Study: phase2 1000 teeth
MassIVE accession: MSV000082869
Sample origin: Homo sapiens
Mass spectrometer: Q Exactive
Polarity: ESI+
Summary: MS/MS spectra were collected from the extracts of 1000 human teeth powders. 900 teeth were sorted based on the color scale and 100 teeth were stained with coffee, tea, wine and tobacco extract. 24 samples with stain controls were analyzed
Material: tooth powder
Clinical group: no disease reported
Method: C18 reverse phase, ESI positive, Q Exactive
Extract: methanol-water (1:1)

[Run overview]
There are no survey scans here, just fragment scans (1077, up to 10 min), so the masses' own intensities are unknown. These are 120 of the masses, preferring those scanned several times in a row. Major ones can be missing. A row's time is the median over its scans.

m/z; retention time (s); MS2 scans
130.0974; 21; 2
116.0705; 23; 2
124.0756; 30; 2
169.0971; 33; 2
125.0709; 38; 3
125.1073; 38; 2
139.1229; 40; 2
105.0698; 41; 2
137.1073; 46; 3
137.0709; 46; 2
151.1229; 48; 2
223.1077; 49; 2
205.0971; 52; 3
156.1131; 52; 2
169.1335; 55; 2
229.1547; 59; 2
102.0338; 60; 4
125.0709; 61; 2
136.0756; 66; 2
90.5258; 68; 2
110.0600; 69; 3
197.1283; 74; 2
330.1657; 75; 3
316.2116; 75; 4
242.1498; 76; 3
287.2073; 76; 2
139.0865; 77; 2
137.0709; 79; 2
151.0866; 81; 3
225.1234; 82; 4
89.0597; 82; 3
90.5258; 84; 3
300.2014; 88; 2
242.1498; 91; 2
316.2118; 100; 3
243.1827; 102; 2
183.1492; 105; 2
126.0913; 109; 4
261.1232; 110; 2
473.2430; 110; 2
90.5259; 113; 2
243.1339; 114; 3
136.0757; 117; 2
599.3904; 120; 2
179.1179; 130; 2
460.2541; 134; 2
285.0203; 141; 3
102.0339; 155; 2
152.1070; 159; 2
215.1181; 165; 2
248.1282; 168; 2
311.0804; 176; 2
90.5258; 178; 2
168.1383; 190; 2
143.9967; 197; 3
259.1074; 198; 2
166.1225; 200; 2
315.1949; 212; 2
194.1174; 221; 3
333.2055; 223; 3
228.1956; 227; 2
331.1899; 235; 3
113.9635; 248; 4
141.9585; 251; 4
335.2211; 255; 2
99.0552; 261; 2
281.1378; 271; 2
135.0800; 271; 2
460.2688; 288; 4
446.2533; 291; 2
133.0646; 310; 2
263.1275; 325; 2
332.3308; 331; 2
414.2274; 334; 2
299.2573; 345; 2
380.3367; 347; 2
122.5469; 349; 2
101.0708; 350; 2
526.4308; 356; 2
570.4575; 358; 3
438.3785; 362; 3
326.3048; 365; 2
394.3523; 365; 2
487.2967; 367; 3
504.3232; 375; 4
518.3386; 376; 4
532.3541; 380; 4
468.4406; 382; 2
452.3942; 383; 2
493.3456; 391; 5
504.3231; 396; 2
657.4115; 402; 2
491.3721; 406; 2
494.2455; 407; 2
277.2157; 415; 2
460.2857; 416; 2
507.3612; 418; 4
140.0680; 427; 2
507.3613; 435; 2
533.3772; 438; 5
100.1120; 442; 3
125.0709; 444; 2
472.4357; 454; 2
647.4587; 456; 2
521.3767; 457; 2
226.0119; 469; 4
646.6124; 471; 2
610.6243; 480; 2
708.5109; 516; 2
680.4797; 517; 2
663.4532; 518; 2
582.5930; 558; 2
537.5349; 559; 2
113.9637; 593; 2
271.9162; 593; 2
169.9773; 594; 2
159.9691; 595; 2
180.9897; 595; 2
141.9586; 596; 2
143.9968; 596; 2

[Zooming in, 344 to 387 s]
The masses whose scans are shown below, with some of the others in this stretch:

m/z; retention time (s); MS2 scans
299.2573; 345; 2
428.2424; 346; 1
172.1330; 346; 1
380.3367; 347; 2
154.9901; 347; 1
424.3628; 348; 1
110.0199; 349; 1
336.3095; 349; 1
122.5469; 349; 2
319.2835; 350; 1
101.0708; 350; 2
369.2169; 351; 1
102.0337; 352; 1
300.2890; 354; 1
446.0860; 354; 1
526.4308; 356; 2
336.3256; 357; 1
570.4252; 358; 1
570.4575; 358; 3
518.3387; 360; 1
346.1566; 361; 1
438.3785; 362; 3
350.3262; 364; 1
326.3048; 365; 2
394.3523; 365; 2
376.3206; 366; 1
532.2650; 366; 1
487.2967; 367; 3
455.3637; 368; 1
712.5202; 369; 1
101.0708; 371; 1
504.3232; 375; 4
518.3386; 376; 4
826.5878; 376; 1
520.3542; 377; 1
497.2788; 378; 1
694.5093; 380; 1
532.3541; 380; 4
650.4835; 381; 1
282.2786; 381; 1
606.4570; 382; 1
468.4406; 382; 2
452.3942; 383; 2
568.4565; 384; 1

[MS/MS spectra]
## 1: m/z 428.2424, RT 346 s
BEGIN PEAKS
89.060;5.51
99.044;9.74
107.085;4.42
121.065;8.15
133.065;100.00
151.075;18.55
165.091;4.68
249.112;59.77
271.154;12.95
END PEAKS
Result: Ion formula probably C25H34NO5+.
Assigned peaks: m/z 99.044 C5H7O2+ | m/z 107.085 C8H11+ | m/z 121.065 C8H9O+ | m/z 133.065 C9H9O+ | m/z 151.075 C9H11O2+ | m/z 165.091 C10H13O2+ | m/z 249.112 C14H17O4+ | m/z 271.154 C14H23O5+

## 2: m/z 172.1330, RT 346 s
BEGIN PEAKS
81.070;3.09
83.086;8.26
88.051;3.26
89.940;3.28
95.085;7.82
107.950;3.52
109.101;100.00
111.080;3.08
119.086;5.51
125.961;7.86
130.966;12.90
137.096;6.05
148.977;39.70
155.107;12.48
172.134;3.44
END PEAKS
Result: Ion C9H18NO2+, likely [M+NH4]+ of C9H14O2; structure open.
Assigned peaks: m/z 83.086 C6H11+ (loss of C3H7NO2) | m/z 95.085 C7H11+ (loss of C2H7NO2) | m/z 109.101 C8H13+ (loss of CH5NO2) | m/z 119.086 C9H11+ (loss of 2 H2O + NH3) | m/z 137.096 C9H13O+ (loss of H2O + NH3) | m/z 155.107 C9H15O2+ (loss of NH3) | m/z 172.134 precursor

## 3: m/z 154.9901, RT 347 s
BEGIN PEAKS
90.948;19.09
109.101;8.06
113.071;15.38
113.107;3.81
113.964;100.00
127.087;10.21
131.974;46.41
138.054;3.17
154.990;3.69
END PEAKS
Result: Reads as inorganic or metal-containing ion.

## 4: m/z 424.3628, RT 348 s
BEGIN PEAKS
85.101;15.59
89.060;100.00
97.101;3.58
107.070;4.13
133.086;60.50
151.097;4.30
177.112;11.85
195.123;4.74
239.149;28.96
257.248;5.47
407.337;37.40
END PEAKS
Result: Likely Laureth-5, CCCCCCCCCCCCOCCOCCOCCOCCOCCO or a close isomer (C22H46O6, [M+NH4]+). Class: Organooxygen compounds.
Assigned peaks: m/z 85.101 C6H13+ | m/z 107.070 C4H11O3+ | m/z 151.097 C6H15O4+ | m/z 195.123 C8H19O5+ | m/z 239.149 C10H23O6+ | m/z 407.337 C22H47O6+ (loss of NH3)

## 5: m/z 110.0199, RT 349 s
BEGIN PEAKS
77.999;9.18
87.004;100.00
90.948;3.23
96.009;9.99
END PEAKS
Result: Reads as inorganic or metal-containing ion.

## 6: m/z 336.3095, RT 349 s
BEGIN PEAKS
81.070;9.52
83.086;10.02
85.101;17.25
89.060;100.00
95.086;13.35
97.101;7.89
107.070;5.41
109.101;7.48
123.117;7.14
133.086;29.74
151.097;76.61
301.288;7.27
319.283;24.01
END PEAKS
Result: Likely Triethylene Glycol Monododecyl Ether, CCCCCCCCCCCCOCCOCCOCCO or a close isomer (C18H38O4, [M+NH4]+). Class: Organooxygen compounds.
Assigned peaks: m/z 81.070 C6H9+ | m/z 83.086 C6H11+ | m/z 85.101 C6H13+ | m/z 95.086 C7H11+ | m/z 97.101 C7H13+ | m/z 107.070 C4H11O3+ | m/z 109.101 C8H13+ | m/z 123.117 C9H15+ | m/z 151.097 C6H15O4+

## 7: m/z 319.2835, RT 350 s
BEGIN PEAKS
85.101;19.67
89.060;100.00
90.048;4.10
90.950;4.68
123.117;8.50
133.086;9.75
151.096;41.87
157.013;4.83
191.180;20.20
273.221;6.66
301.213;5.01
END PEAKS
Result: Comes out with scan 6, and the two masses fit one molecule, C18H38O4, as [M+NH4]+ there and [M+H]+ here. Likely Triethylene Glycol Monododecyl Ether, CCCCCCCCCCCCOCCOCCOCCO or a close isomer (C18H38O4, [M+H]+). Class: Organooxygen compounds.
Assigned peaks: m/z 85.101 C6H13+ | m/z 123.117 C9H15+ | m/z 151.096 C6H15O4+

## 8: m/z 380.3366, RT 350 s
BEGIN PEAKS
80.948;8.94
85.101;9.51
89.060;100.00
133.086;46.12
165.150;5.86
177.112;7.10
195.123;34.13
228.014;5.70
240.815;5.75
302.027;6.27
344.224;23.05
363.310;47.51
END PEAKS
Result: Likely 3,6,9,12-Tetraoxatetracosan-1-ol, CCCCCCCCCCCCOCCOCCOCCOCCO or a close isomer (C20H42O5, [M+NH4]+). Class: Organooxygen compounds.
Assigned peaks: m/z 85.101 C6H13+ | m/z 195.123 C8H19O5+ | m/z 363.310 C20H43O5+ (loss of NH3)

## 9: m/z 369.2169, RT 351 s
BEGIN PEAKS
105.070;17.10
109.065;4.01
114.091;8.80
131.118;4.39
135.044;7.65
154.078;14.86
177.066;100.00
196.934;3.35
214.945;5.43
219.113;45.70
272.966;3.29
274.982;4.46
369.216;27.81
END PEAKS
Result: Ion C22H29N2O3+, likely [M+H]+ of C22H28N2O3; structure open.
Assigned peaks: m/z 105.070 C8H9+ | m/z 109.065 C7H9O+ | m/z 114.091 C6H12NO+ | m/z 131.118 C6H15N2O+ | m/z 135.044 C8H7O2+ | m/z 154.078 C12H10+• | m/z 177.066 C9H9N2O2+ | m/z 219.113 C12H15N2O2+ | m/z 369.216 precursor

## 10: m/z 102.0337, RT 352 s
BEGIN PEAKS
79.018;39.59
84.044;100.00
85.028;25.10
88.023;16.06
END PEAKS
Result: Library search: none. Formula: undetermined.

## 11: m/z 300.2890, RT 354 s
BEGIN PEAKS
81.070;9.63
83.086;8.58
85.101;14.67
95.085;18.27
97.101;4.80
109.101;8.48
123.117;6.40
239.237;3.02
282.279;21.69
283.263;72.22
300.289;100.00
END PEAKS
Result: Likely Palmitoylethanolamide, CCCCCCCCCCCCCCCC(=O)NCCO or a close isomer (C18H37NO2, [M+H]+). Class: Organonitrogen compounds.
Assigned peaks: m/z 81.070 C6H9+ | m/z 83.086 C6H11+ | m/z 85.101 C6H13+ | m/z 95.085 C7H11+ | m/z 97.101 C7H13+ | m/z 109.101 C8H13+ | m/z 123.117 C9H15+ | m/z 239.237 C16H31O+ (loss of C2H7NO) | m/z 282.279 C18H36NO+ (loss of H2O) | m/z 283.263 C18H35O2+ (loss of NH3) | m/z 300.289 precursor

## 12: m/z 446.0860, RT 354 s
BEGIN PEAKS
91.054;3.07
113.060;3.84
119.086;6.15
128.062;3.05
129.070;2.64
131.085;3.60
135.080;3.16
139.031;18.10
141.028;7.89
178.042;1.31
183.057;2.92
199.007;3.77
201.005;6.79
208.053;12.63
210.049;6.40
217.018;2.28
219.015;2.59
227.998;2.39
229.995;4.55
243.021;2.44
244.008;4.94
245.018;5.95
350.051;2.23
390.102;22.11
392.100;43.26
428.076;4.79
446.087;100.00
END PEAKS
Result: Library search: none. Formula: undetermined. Neutral losses: H2O to 428.076. By mass alone: 131.085 C10H11+, 129.070 C10H9+, 119.086 C9H11+, 113.060 C6H9O2+, 91.054 C7H7+.

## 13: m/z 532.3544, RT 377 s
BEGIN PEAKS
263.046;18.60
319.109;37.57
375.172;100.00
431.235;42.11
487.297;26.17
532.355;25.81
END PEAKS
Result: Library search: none. Tentative formulas, best first: C31H51NO4P+, score 0.36. Neutral losses: C2H7N to 487.297.

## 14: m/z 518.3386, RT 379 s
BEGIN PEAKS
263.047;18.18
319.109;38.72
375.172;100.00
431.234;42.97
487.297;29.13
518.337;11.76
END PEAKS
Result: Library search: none. Tentative formulas, best first: C30H49NO4P+, score 0.40. Neutral losses: CH5N to 487.297.

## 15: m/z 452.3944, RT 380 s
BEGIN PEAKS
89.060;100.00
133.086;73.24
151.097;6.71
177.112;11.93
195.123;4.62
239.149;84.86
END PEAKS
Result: Likely CCCCCCCCCCCCCCOCCOCCOCCOCCOCCO or a close isomer (C24H50O6, [M+NH4]+). Class: Organooxygen compounds.
Assigned peaks: m/z 151.097 C6H15O4+ | m/z 195.123 C8H19O5+ | m/z 239.149 C10H23O6+

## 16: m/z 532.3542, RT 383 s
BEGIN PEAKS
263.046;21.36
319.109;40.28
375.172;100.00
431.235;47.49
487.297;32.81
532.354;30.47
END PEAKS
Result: Ion formula probably C31H48NO6+. What was isolated is the M+2 isotope of that ion.

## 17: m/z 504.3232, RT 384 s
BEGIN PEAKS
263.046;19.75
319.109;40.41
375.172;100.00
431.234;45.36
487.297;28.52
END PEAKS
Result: Tentatively CC(C)(C)c1cc2c(c(C(C)(C)C)c1)OP(=O)(O)Oc1c(cc(C(C)(C)C)cc1C(C)(C)C)C2 (C29H43O4P, [M+NH4]+).
Chance of each structure for C29H43O4P [M+NH4]+: 63% CC(C)(C)c1cc2c(c(C(C)(C)C)c1)OP(=O)(O)Oc1c(cc(C(C)(C)C)cc1C(C)(C)C)C2 | 37% not listed
Assigned peaks: m/z 263.046 C13H12O4P+ | m/z 319.109 C17H20O4P+ | m/z 375.172 C21H28O4P+ | m/z 431.234 C25H36O4P+ (loss of C4H11N) | m/z 487.297 C29H44O4P+ (loss of NH3)

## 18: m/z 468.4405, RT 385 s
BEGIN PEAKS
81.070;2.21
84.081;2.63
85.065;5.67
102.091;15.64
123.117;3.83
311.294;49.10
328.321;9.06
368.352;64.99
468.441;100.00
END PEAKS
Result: Likely CCCCCCCCCCCCCCCCCC(=O)OCCN1C(C)(C)CC(O)CC1(C)C or a close isomer (C29H57NO3, [M+H]+). Class: Fatty Acyls.
Assigned peaks: m/z 84.081 C5H10N+ | m/z 85.065 C5H9O+ | m/z 102.091 C5H12NO+ | m/z 123.117 C9H15+ | m/z 311.294 C20H39O2+ | m/z 328.321 C20H42NO2+ | m/z 368.352 C23H46NO2+ | m/z 468.441 precursor

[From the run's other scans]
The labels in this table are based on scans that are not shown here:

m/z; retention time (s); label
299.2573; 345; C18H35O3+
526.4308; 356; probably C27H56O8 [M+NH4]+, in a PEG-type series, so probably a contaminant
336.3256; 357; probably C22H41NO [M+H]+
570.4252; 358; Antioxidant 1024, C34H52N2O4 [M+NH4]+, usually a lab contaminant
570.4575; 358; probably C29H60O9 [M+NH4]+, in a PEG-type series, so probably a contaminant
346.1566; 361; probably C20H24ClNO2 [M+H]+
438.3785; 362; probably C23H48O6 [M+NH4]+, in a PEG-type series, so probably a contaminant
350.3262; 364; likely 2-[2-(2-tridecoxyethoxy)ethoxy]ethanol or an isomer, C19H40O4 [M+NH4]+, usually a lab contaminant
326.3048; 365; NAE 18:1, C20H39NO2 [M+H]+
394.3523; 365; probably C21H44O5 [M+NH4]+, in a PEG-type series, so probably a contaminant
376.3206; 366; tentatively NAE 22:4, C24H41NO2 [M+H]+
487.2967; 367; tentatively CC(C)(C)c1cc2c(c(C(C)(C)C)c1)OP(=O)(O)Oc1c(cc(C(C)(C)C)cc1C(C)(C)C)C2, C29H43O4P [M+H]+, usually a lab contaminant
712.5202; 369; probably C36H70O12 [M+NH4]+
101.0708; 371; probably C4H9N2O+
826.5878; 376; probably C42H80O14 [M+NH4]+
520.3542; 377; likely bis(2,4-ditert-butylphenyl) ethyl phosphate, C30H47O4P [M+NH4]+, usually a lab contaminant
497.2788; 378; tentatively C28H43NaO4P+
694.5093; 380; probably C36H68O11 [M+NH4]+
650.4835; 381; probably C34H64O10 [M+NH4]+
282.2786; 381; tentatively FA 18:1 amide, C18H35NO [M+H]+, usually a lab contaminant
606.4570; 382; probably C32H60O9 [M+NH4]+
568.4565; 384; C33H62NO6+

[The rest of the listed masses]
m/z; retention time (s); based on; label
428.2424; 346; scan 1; tentatively C25H34NO5+
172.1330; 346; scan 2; probably C9H14O2 [M+NH4]+
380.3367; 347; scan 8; likely 3,6,9,12-Tetraoxatetracosan-1-ol or an isomer, C20H42O5 [M+NH4]+, usually a lab contaminant
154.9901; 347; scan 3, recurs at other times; probably an inorganic or metal-containing ion (perhaps background, or a peak's tail)
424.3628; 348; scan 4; likely Laureth-5 or an isomer, C22H46O6 [M+NH4]+, usually a lab contaminant
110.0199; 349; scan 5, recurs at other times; probably an inorganic or metal-containing ion (perhaps background, or a peak's tail)
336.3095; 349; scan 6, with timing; probably [M+NH4]+ of the molecule that gives 319.2835 (likely Triethylene Glycol Monododecyl Ether or an isomer), usually a lab contaminant
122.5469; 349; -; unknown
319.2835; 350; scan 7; likely Triethylene Glycol Monododecyl Ether or an isomer, C18H38O4 [M+H]+, usually a lab contaminant
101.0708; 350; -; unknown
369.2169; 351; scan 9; probably C22H28N2O3 [M+H]+
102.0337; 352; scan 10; unknown
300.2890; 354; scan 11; likely Palmitoylethanolamide or an isomer, C18H37NO2 [M+H]+
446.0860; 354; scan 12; unknown
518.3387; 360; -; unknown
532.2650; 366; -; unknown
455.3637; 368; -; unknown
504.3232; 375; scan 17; tentatively CC(C)(C)c1cc2c(c(C(C)(C)C)c1)OP(=O)(O)Oc1c(cc(C(C)(C)C)cc1C(C)(C)C)C2, C29H43O4P [M+NH4]+, usually a lab contaminant
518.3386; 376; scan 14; unknown
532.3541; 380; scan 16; perhaps an isotope peak of C31H48NO6+
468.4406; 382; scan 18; likely CCCCCCCCCCCCCCCCCC(=O)OCCN1C(C)(C)CC(O)CC1(C)C or an isomer, C29H57NO3 [M+H]+, usually a lab contaminant
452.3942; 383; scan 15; likely CCCCCCCCCCCCCCOCCOCCOCCOCCOCCO or an isomer, C24H50O6 [M+NH4]+, usually a lab contaminant

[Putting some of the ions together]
- At 350 s, 2 masses probably come from one molecule, likely Triethylene Glycol Monododecyl Ether or an isomer (C18H38O4), usually a lab contaminant: 319.2835 [M+H]+ and 336.3095 [M+NH4]+.